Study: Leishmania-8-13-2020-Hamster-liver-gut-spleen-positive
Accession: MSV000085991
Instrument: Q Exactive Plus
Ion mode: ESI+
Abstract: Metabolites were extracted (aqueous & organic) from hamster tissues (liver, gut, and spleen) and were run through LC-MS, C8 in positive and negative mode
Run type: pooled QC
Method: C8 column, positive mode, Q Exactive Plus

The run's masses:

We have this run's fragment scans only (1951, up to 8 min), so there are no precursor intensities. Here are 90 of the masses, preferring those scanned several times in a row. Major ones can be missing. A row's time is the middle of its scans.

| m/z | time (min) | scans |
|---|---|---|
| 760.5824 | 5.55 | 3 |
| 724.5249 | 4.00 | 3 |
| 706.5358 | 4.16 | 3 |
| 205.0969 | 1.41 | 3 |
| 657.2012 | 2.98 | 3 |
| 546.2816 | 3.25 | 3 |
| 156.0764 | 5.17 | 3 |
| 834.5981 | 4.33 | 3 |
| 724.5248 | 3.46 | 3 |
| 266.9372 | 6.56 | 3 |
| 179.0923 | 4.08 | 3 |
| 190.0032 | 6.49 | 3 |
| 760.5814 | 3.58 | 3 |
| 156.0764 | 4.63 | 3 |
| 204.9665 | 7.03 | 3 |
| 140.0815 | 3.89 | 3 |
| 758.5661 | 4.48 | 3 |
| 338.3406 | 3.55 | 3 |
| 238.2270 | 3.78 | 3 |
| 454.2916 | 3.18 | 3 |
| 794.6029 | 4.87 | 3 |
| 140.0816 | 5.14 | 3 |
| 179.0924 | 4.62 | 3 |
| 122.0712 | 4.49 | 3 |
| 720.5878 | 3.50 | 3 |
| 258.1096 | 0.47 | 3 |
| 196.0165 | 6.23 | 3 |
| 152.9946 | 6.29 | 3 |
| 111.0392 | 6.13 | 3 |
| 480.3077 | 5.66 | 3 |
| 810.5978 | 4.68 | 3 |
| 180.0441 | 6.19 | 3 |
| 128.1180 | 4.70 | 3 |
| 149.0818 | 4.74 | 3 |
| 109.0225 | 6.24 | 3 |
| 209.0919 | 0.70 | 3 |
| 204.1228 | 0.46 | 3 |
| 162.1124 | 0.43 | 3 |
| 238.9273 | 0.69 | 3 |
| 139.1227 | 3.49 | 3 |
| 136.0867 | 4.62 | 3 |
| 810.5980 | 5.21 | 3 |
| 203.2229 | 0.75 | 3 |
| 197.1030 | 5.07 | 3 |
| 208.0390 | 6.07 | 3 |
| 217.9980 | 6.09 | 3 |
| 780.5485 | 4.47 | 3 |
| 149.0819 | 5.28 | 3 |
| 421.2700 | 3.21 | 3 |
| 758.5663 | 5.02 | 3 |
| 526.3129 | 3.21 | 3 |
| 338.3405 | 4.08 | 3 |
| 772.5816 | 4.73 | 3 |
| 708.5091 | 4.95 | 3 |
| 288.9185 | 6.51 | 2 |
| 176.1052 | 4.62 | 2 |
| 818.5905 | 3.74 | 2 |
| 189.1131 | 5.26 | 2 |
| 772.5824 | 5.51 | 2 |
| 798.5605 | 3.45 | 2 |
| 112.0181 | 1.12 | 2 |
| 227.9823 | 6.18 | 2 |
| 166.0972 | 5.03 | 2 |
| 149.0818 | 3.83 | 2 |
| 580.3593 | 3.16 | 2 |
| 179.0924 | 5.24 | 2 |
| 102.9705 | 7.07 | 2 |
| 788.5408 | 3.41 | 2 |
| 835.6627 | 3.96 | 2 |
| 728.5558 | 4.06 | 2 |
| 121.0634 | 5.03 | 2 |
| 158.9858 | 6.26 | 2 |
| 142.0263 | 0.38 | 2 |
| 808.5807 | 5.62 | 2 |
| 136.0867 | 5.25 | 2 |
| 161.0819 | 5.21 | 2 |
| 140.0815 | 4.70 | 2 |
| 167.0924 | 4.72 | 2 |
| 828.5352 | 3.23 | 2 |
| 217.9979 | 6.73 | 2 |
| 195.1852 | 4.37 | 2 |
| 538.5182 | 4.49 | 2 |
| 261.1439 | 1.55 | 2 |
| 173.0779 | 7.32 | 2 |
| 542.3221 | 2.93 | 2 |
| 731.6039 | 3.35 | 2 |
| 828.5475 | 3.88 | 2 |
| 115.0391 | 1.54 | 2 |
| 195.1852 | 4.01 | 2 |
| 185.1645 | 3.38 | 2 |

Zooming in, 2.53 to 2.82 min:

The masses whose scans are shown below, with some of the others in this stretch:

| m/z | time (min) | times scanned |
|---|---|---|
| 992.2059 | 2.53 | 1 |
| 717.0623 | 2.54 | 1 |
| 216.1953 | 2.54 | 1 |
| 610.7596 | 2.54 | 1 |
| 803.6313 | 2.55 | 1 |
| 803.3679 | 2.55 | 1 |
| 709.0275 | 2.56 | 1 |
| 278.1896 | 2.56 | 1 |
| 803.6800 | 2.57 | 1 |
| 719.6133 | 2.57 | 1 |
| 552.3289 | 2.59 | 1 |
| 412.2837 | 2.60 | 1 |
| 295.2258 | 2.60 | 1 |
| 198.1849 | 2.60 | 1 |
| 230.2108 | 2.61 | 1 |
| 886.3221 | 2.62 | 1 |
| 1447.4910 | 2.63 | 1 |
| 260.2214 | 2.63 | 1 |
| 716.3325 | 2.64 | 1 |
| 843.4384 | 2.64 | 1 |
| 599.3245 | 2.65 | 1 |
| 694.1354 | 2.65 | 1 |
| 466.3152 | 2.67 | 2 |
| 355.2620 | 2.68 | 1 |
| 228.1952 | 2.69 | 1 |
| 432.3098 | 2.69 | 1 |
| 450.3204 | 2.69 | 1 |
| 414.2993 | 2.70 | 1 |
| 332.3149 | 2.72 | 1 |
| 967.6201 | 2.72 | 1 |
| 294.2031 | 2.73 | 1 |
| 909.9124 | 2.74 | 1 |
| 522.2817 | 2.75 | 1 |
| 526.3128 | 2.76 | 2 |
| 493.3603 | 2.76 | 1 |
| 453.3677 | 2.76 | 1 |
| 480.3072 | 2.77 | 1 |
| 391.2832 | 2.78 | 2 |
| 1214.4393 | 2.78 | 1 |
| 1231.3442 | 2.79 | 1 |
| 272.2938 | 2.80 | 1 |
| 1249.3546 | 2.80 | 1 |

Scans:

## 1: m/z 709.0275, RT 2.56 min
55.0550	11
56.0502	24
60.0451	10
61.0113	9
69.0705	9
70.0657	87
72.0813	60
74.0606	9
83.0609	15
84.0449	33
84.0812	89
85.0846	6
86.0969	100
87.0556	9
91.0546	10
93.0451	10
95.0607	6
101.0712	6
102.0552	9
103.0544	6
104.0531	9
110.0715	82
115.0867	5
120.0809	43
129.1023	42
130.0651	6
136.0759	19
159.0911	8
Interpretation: By mass alone: 136.0759 C8H10NO+, 130.0651 C9H8N+, 120.0809 C8H10N+, 115.0867 C5H11N2O+, 110.0715 C5H8N3+, 103.0544 C8H7+, 102.0552 C4H8NO2+, 101.0712 C4H9N2O+, 95.0607 C5H7N2+, 93.0451 C5H5N2+, 91.0546 C7H7+, 87.0556 C3H7N2O+, 86.0969 C5H12N+, 84.0812 C5H10N+, 84.0449 C4H6NO+, 83.0609 C4H7N2+, 74.0606 C3H8NO+, 72.0813 C4H10N+, 70.0657 C4H8N+, 69.0705 C5H9+, 60.0451 C2H6NO+, 56.0502 C3H6N+, 55.0550 C4H7+. Possible markers: 136.0759 (tyrosine immonium), 120.0809 (phenylalanine immonium), 110.0715 (histidine immonium). Formula: undetermined. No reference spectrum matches.

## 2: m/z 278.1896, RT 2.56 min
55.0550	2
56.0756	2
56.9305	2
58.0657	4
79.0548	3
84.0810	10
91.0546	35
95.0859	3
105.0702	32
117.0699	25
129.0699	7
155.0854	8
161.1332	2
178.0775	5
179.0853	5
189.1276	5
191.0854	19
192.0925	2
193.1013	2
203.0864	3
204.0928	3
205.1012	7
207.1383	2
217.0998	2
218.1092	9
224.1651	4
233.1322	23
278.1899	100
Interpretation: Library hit: Amitriptyline; C20H23N; [M+H]+; CN(C)CCC=C1c2ccccc2CCc2ccccc21.
Annotated peaks:
- 278.1899 C20H24N+ precursor
- 233.1322 C18H17+ (C2H7N lost)
- 218.1092 C17H14+•
- 205.1012 C16H13+ from *C=C1c2ccccc2CCc2ccccc21
- 193.1013 C15H13+ (C5H11N lost)
- 191.0854 C15H11+ (C5H13N lost)
- 179.0853 C14H11+ (C6H13N lost)
- 178.0775 C14H10+•
- 155.0854 C12H11+
- 129.0699 C10H9+
- 117.0699 C9H9+
- 105.0702 C8H9+
- 91.0546 C7H7+ benzyl/tropylium
- 84.0810 C5H10N+
- 79.0548 C6H7+
- 58.0657 C3H8N+ dimethyliminium

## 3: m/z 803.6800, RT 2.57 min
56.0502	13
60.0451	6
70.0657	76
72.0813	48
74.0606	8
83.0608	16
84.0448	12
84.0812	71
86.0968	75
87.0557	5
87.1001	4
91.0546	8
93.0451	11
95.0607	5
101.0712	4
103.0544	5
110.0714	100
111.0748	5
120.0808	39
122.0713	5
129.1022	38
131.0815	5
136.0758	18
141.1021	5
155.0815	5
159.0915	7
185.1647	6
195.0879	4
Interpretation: By mass alone: 159.0915 C10H11N2+, 122.0713 C6H8N3+, 120.0808 C8H10N+, 110.0714 C5H8N3+, 103.0544 C8H7+, 95.0607 C5H7N2+, 93.0451 C5H5N2+, 91.0546 C7H7+, 86.0968 C5H12N+, 84.0812 C5H10N+, 84.0448 C4H6NO+, 83.0608 C4H7N2+, 74.0606 C3H8NO+, 72.0813 C4H10N+, 70.0657 C4H8N+, 60.0451 C2H6NO+, 56.0502 C3H6N+. Possible markers: 120.0808 (phenylalanine immonium), 110.0714 (histidine immonium), 86.0968 (leucine or isoleucine immonium). Formula: undetermined. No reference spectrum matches.

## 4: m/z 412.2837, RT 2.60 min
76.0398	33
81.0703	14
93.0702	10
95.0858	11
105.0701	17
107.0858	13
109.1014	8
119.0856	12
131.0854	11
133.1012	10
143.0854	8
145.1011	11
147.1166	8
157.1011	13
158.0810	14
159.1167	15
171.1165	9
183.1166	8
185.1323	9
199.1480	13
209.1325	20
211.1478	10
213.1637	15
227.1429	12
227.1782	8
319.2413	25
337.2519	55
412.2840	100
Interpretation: Ion formula C26H38NO3+; adduct and structure open. Confidence 0.99. Likely class: Steroids and steroid derivatives. May be an in-source fragment.
Annotated peaks:
- 412.2840 C26H38NO3+ precursor
- 337.2519 C24H33O+ (C2H5NO2 lost)
- 319.2413 C24H31+ (C2H7NO3 lost)
- 227.1429 C16H19O+
- 213.1637 C16H21+
- 211.1478 C16H19+
- 209.1325 C16H17+
- 199.1480 C15H19+
- 185.1323 C14H17+
- 183.1166 C14H15+
- 171.1165 C13H15+
- 159.1167 C12H15+
- 158.0810 C7H12NO3+
- 157.1011 C12H13+
- 147.1166 C11H15+
- 145.1011 C11H13+
- 143.0854 C11H11+
- 133.1012 C10H13+
- 131.0854 C10H11+
- 119.0856 C9H11+
- 109.1014 C8H13+
- 107.0858 C8H11+
- 105.0701 C8H9+
- 95.0858 C7H11+
- 93.0702 C7H9+
- 81.0703 C6H9+
- 76.0398 C2H6NO2+

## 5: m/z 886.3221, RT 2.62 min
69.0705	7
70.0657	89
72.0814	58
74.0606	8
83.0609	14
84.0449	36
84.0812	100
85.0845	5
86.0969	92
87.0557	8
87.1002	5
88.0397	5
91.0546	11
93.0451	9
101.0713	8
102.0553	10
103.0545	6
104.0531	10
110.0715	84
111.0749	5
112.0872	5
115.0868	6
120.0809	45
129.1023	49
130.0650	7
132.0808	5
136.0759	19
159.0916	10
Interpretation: By mass alone: 159.0916 C10H11N2+, 136.0759 C8H10NO+, 130.0650 C9H8N+, 120.0809 C8H10N+, 115.0868 C5H11N2O+, 110.0715 C5H8N3+, 103.0545 C8H7+, 102.0553 C4H8NO2+, 101.0713 C4H9N2O+, 93.0451 C5H5N2+, 91.0546 C7H7+, 87.0557 C3H7N2O+, 86.0969 C5H12N+, 84.0812 C5H10N+, 84.0449 C4H6NO+, 83.0609 C4H7N2+, 74.0606 C3H8NO+, 72.0814 C4H10N+, 70.0657 C4H8N+, 69.0705 C5H9+. Possible markers: 136.0759 (tyrosine immonium), 120.0809 (phenylalanine immonium), 110.0715 (histidine immonium). Formula: undetermined. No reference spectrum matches.

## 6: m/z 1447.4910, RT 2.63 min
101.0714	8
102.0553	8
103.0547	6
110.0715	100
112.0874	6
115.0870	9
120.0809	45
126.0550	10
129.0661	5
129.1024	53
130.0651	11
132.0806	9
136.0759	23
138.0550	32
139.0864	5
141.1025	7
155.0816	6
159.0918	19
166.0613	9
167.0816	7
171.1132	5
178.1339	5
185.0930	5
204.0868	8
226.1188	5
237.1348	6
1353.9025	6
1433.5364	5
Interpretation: By mass alone: 171.1132 C8H15N2O2+, 159.0918 C10H11N2+, 141.1025 C7H13N2O+, 136.0759 C8H10NO+, 132.0806 C9H10N+, 130.0651 C9H8N+, 129.1024 C6H13N2O+, 129.0661 C5H9N2O2+, 120.0809 C8H10N+, 115.0870 C5H11N2O+, 112.0874 C5H10N3+, 110.0715 C5H8N3+, 103.0547 C8H7+, 102.0553 C4H8NO2+, 101.0714 C4H9N2O+. Possible markers: 159.0918 (tryptophan immonium), 136.0759 (tyrosine immonium), 120.0809 (phenylalanine immonium). Formula: undetermined. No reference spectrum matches.

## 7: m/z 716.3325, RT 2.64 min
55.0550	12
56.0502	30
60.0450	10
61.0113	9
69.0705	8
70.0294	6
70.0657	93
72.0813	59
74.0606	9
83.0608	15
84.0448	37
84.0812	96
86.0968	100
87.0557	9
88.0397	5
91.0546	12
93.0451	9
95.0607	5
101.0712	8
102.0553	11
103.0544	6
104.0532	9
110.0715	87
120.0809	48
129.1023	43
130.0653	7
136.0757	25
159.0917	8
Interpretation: By mass alone: 159.0917 C10H11N2+, 130.0653 C9H8N+, 120.0809 C8H10N+, 110.0715 C5H8N3+, 103.0544 C8H7+, 102.0553 C4H8NO2+, 101.0712 C4H9N2O+, 95.0607 C5H7N2+, 93.0451 C5H5N2+, 91.0546 C7H7+, 88.0397 C3H6NO2+, 87.0557 C3H7N2O+, 86.0968 C5H12N+, 84.0812 C5H10N+, 84.0448 C4H6NO+, 83.0608 C4H7N2+, 74.0606 C3H8NO+, 72.0813 C4H10N+, 70.0657 C4H8N+, 70.0294 C3H4NO+, 69.0705 C5H9+, 60.0450 C2H6NO+, 56.0502 C3H6N+, 55.0550 C4H7+. Possible markers: 120.0809 (phenylalanine immonium), 110.0715 (histidine immonium), 84.0812 (lysine or pipecolate immonium). Formula: undetermined. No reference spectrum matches.

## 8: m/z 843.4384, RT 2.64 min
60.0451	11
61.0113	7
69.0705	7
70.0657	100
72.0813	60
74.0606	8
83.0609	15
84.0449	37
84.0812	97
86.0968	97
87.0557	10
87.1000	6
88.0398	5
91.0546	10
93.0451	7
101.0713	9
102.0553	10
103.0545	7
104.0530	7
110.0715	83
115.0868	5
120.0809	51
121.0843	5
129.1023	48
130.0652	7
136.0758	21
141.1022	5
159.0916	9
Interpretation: By mass alone: 159.0916 C10H11N2+, 136.0758 C8H10NO+, 130.0652 C9H8N+, 120.0809 C8H10N+, 115.0868 C5H11N2O+, 110.0715 C5H8N3+, 103.0545 C8H7+, 102.0553 C4H8NO2+, 101.0713 C4H9N2O+, 93.0451 C5H5N2+, 91.0546 C7H7+, 88.0398 C3H6NO2+, 87.0557 C3H7N2O+, 86.0968 C5H12N+, 84.0812 C5H10N+, 84.0449 C4H6NO+, 83.0609 C4H7N2+, 74.0606 C3H8NO+, 72.0813 C4H10N+, 70.0657 C4H8N+, 69.0705 C5H9+, 60.0451 C2H6NO+. Possible markers: 136.0758 (tyrosine immonium), 120.0809 (phenylalanine immonium), 110.0715 (histidine immonium). Formula: undetermined. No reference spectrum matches.

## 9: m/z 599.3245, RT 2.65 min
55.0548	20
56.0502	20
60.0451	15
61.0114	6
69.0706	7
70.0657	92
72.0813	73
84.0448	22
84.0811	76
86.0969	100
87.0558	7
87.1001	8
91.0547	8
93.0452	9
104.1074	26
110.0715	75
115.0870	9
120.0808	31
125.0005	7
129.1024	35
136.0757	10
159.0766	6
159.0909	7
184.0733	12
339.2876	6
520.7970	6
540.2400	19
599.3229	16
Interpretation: By mass alone: 159.0766 C6H11N2O3+, 129.1024 C6H13N2O+, 120.0808 C8H10N+, 115.0870 C5H11N2O+, 110.0715 C5H8N3+, 104.1074 C5H14NO+, 93.0452 C5H5N2+, 91.0547 C7H7+, 87.0558 C3H7N2O+, 86.0969 C5H12N+, 84.0811 C5H10N+, 84.0448 C4H6NO+, 72.0813 C4H10N+, 70.0657 C4H8N+, 69.0706 C5H9+, 60.0451 C2H6NO+, 56.0502 C3H6N+, 55.0548 C4H7+. Possible markers: 120.0808 (phenylalanine immonium), 110.0715 (histidine immonium), 104.1074 (choline). Formula: undetermined. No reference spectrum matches.

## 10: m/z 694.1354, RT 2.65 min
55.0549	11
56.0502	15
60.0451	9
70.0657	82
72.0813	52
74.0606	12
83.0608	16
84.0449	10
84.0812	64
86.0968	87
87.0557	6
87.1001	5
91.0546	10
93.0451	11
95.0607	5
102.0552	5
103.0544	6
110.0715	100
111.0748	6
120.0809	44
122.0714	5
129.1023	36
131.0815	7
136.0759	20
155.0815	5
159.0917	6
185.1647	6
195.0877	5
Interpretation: By mass alone: 159.0917 C10H11N2+, 136.0759 C8H10NO+, 131.0815 C5H11N2O2+, 120.0809 C8H10N+, 110.0715 C5H8N3+, 103.0544 C8H7+, 93.0451 C5H5N2+, 91.0546 C7H7+, 87.0557 C3H7N2O+, 86.0968 C5H12N+, 84.0812 C5H10N+, 84.0449 C4H6NO+, 83.0608 C4H7N2+, 74.0606 C3H8NO+, 72.0813 C4H10N+, 70.0657 C4H8N+, 60.0451 C2H6NO+, 56.0502 C3H6N+, 55.0549 C4H7+. Possible markers: 136.0759 (tyrosine immonium), 120.0809 (phenylalanine immonium), 110.0715 (histidine immonium). Formula: undetermined. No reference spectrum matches.

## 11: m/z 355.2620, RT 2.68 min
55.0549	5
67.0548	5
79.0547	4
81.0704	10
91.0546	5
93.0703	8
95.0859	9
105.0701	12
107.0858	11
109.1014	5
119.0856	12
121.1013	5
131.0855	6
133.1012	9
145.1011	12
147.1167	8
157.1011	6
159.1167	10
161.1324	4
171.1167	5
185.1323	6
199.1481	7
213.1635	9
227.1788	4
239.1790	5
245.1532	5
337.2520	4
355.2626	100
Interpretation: Ion formula C24H35O2+; adduct and structure open. Confidence 1.00. Likely class: Steroids and steroid derivatives.
Annotated peaks:
- 355.2626 C24H35O2+ precursor
- 337.2520 C24H33O+ (H2O lost)
- 245.1532 C16H21O2+
- 239.1790 C18H23+
- 213.1635 C16H21+
- 199.1481 C15H19+
- 185.1323 C14H17+
- 171.1167 C13H15+
- 161.1324 C12H17+
- 159.1167 C12H15+
- 157.1011 C12H13+
- 147.1167 C11H15+
- 145.1011 C11H13+
- 133.1012 C10H13+
- 131.0855 C10H11+
- 121.1013 C9H13+
- 119.0856 C9H11+
- 109.1014 C8H13+
- 107.0858 C8H11+
- 105.0701 C8H9+
- 95.0859 C7H11+
- 93.0703 C7H9+
- 91.0546 C7H7+
- 81.0704 C6H9+
- 79.0547 C6H7+
- 67.0548 C5H7+
- 55.0549 C4H7+

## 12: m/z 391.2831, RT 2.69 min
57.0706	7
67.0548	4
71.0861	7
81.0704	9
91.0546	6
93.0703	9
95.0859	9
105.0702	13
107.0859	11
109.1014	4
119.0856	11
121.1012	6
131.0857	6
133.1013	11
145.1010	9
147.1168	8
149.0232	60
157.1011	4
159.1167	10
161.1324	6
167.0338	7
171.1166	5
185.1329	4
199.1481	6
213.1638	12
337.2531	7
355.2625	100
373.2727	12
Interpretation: Ion formula C24H39O4+; adduct and structure open. Confidence 1.00. Likely class: Steroids and steroid derivatives.
Annotated peaks:
- 355.2625 C24H35O2+ (2 H2O lost)
- 337.2531 C24H33O+ (3 H2O lost)
- 213.1638 C16H21+
- 199.1481 C15H19+
- 171.1166 C13H15+
- 167.0338 C8H7O4+
- 161.1324 C12H17+
- 159.1167 C12H15+
- 157.1011 C12H13+
- 149.0232 C8H5O3+
- 147.1168 C11H15+
- 145.1010 C11H13+
- 133.1013 C10H13+
- 131.0857 C10H11+
- 121.1012 C9H13+
- 119.0856 C9H11+
- 109.1014 C8H13+
- 107.0859 C8H11+
- 105.0702 C8H9+
- 95.0859 C7H11+
- 93.0703 C7H9+
- 91.0546 C7H7+
- 81.0704 C6H9+
- 71.0861 C5H11+
- 67.0548 C5H7+
- 57.0706 C4H9+
Ranked candidates for C24H38O4 [M+H]+:
- CC(CCC(=O)O)C1CCC2C3CC(=O)C4CC(O)CCC4(C)C3CCC12C, p=11%
- 3beta-Hydroxy-11-oxo-5beta-cholan-24-oic Acid, CC(CCC(=O)O)C1CCC2C3CCC4CC(O)CCC4(C)C3C(=O)CC12C, p=6%
- 3beta,7beta-Dihydroxychol-5-en-24-oic Acid, CC(CCC(=O)O)C1CCC2C3C(O)C=C4CC(O)CCC4(C)C3CCC12C, p=6%
- 3alpha,12beta-Dihydroxy-5beta-chol-9(11)-en-24-oic Acid, CC(CCC(=O)O)C1CCC2C3CCC4CC(O)CCC4(C)C3=CC(O)C12C, p=5%
- CC(CCC(=O)O)C1CCC2C3C4OC4C4CC(O)CCC4(C)C3CCC12C, p=3%
- other, p=69%

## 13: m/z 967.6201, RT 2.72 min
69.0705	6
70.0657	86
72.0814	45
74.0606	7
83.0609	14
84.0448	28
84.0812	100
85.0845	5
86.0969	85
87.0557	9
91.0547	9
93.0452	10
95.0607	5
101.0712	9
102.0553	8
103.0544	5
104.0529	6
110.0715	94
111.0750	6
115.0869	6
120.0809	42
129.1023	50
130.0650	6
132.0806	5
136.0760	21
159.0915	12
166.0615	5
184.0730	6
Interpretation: Tentative composition C53H88N2NaO12+. This ion alone may not settle the call. Confidence 0.89.
Annotated peaks:
- 159.0915 C10H11N2+
- 136.0760 C8H10NO+
- 132.0806 C9H10N+
- 130.0650 C9H8N+
- 129.1023 C6H13N2O+
- 120.0809 C8H10N+
- 115.0869 C5H11N2O+
- 103.0544 C8H7+
- 102.0553 C4H8NO2+
- 101.0712 C4H9N2O+
- 95.0607 C5H7N2+
- 93.0452 C5H5N2+
- 91.0547 C7H7+
- 87.0557 C3H7N2O+
- 86.0969 C5H12N+
- 84.0812 C5H10N+
- 84.0448 C4H6NO+
- 83.0609 C4H7N2+
- 74.0606 C3H8NO+
- 72.0814 C4H10N+
- 70.0657 C4H8N+
- 69.0705 C5H9+

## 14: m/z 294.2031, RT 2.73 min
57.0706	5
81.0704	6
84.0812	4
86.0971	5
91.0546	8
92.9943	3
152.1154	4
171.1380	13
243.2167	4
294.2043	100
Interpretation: Ion formula C15H29NNaO3+; adduct and structure open. This ion alone may not settle the call. Confidence 0.97.
Annotated peaks:
- 294.2043 C15H29NNaO3+ precursor
- 171.1380 C10H19O2+
- 92.9943 C3H2NaO2+
- 91.0546 C7H7+
- 86.0971 C5H12N+
- 84.0812 C5H10N+
- 81.0704 C6H9+
- 57.0706 C4H9+

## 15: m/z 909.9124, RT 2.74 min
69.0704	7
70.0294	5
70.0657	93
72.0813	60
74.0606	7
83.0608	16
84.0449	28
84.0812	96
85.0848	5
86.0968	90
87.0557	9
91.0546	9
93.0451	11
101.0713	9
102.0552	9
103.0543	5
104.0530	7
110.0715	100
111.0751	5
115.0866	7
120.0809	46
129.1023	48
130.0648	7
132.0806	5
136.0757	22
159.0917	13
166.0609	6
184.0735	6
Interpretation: By mass alone: 159.0917 C10H11N2+, 130.0648 C9H8N+, 120.0809 C8H10N+, 115.0866 C5H11N2O+, 110.0715 C5H8N3+, 103.0543 C8H7+, 102.0552 C4H8NO2+, 101.0713 C4H9N2O+, 93.0451 C5H5N2+, 91.0546 C7H7+, 87.0557 C3H7N2O+, 86.0968 C5H12N+, 84.0812 C5H10N+, 84.0449 C4H6NO+, 83.0608 C4H7N2+, 74.0606 C3H8NO+, 72.0813 C4H10N+, 70.0657 C4H8N+, 69.0704 C5H9+. Possible markers: 120.0809 (phenylalanine immonium), 110.0715 (histidine immonium), 84.0812 (lysine or pipecolate immonium). Formula: undetermined. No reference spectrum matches.

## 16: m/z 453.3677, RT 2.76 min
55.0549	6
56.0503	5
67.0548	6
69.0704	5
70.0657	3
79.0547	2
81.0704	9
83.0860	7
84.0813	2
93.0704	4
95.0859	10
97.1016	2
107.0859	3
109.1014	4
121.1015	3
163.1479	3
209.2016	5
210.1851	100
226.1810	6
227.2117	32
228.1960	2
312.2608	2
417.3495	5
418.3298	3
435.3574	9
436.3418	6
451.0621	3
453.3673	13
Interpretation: Tentative composition C26H49N2O4+. Confidence 0.87.
Annotated peaks:
- 453.3673 C26H49N2O4+ precursor
- 436.3418 C26H46NO4+ (NH3 lost)
- 435.3574 C26H47N2O3+ (H2O lost)
- 417.3495 C26H45N2O2+ (2 H2O lost)
- 227.2117 C13H27N2O+
- 226.1810 C13H24NO2+
- 210.1851 C13H24NO+
- 209.2016 C13H25N2+
- 109.1014 C8H13+
- 95.0859 C7H11+
- 83.0860 C6H11+
- 81.0704 C6H9+
- 69.0704 C5H9+
- 67.0548 C5H7+
- 56.0503 C3H6N+
- 55.0549 C4H7+

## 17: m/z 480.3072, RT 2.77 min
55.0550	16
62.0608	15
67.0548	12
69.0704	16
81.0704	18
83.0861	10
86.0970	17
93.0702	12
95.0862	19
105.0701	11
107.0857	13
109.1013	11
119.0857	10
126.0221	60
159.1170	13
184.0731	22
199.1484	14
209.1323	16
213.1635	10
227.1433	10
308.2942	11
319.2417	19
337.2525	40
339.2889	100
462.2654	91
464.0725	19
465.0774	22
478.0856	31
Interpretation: Ion formula C23H47NO7P+; adduct and structure open. Confidence 0.98. Likely class: Glycerophospholipids.
Annotated peaks:
- 339.2889 C21H39O3+
- 337.2525 C17H38O4P+
- 319.2417 C17H36O3P+
- 308.2942 C20H38NO+
- 227.1433 C16H19O+
- 213.1635 C16H21+
- 209.1323 C16H17+
- 199.1484 C15H19+
- 184.0731 C5H15NO4P+
- 159.1170 C12H15+
- 119.0857 C9H11+
- 109.1013 C8H13+
- 107.0857 C8H11+
- 105.0701 C8H9+
- 95.0862 C7H11+
- 93.0702 C7H9+
- 86.0970 C5H12N+
- 83.0861 C6H11+
- 81.0704 C6H9+
- 69.0704 C5H9+
- 67.0548 C5H7+
- 62.0608 C2H8NO+
- 55.0550 C4H7+

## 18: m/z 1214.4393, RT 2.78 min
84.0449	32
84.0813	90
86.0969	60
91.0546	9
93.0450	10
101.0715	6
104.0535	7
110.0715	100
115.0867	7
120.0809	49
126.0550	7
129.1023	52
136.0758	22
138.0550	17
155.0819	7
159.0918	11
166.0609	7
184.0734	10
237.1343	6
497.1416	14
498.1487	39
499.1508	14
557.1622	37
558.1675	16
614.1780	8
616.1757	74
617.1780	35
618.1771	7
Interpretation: By mass alone: 159.0918 C10H11N2+, 155.0819 C7H11N2O2+, 136.0758 C8H10NO+, 120.0809 C8H10N+, 115.0867 C5H11N2O+, 110.0715 C5H8N3+, 101.0715 C4H9N2O+, 93.0450 C5H5N2+, 91.0546 C7H7+, 86.0969 C5H12N+, 84.0813 C5H10N+, 84.0449 C4H6NO+. Possible markers: 136.0758 (tyrosine immonium), 120.0809 (phenylalanine immonium), 110.0715 (histidine immonium). Formula: undetermined. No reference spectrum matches.

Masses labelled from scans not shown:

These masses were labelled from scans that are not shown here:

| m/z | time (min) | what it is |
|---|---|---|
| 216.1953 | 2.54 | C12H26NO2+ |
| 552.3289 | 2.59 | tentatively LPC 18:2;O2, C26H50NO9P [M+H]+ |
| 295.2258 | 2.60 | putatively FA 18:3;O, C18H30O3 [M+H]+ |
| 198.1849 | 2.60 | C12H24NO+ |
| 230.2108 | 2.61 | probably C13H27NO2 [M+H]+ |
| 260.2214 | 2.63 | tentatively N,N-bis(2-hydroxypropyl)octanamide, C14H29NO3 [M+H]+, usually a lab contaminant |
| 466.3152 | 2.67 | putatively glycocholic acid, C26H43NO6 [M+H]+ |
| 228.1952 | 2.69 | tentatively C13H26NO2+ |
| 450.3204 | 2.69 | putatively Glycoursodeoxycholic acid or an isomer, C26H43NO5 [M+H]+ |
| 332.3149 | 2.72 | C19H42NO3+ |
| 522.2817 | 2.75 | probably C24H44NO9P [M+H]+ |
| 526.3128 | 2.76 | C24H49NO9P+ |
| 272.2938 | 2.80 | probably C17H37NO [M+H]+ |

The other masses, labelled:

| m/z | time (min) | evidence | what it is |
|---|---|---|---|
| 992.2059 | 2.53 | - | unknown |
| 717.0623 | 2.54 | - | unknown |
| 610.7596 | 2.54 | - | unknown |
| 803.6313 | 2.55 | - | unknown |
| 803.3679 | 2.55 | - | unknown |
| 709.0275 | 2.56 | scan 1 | unknown |
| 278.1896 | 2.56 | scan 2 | putatively Amitriptyline, C20H23N [M+H]+ |
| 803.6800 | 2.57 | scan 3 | unknown |
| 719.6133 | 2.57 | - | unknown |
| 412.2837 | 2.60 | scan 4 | C26H38NO3+ |
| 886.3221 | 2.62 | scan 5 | unknown |
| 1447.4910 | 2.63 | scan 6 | unknown |
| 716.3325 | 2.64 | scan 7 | unknown |
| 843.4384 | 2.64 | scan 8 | unknown |
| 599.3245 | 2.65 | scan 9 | unknown |
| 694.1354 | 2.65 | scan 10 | unknown |
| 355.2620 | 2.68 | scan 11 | C24H35O2+ |
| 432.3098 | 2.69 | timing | probably [M+H-H2O]+ of the molecule that gives 450.3204 (putatively Glycoursodeoxycholic acid or an isomer) |
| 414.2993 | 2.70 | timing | probably [M+H-2H2O]+ of the molecule that gives 450.3204 (putatively Glycoursodeoxycholic acid or an isomer) |
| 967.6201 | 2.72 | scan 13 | tentatively C53H88N2NaO12+ |
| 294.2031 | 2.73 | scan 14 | probably C15H29NNaO3+ |
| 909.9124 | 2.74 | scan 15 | unknown |
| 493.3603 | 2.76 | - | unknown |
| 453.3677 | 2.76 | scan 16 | tentatively C26H49N2O4+ |
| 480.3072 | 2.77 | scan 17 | C23H47NO7P+ |
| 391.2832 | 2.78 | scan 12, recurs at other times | C24H39O4+ (perhaps background, or a peak's tail) |
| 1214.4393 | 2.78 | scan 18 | unknown |
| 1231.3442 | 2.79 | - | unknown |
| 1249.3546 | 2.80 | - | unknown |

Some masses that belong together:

- At 2.69 min, 3 masses probably come from one molecule, putatively Glycoursodeoxycholic acid or an isomer (C26H43NO5): 450.3204 [M+H]+, 432.3098 [M+H-H2O]+ and 414.2993 [M+H-2H2O]+.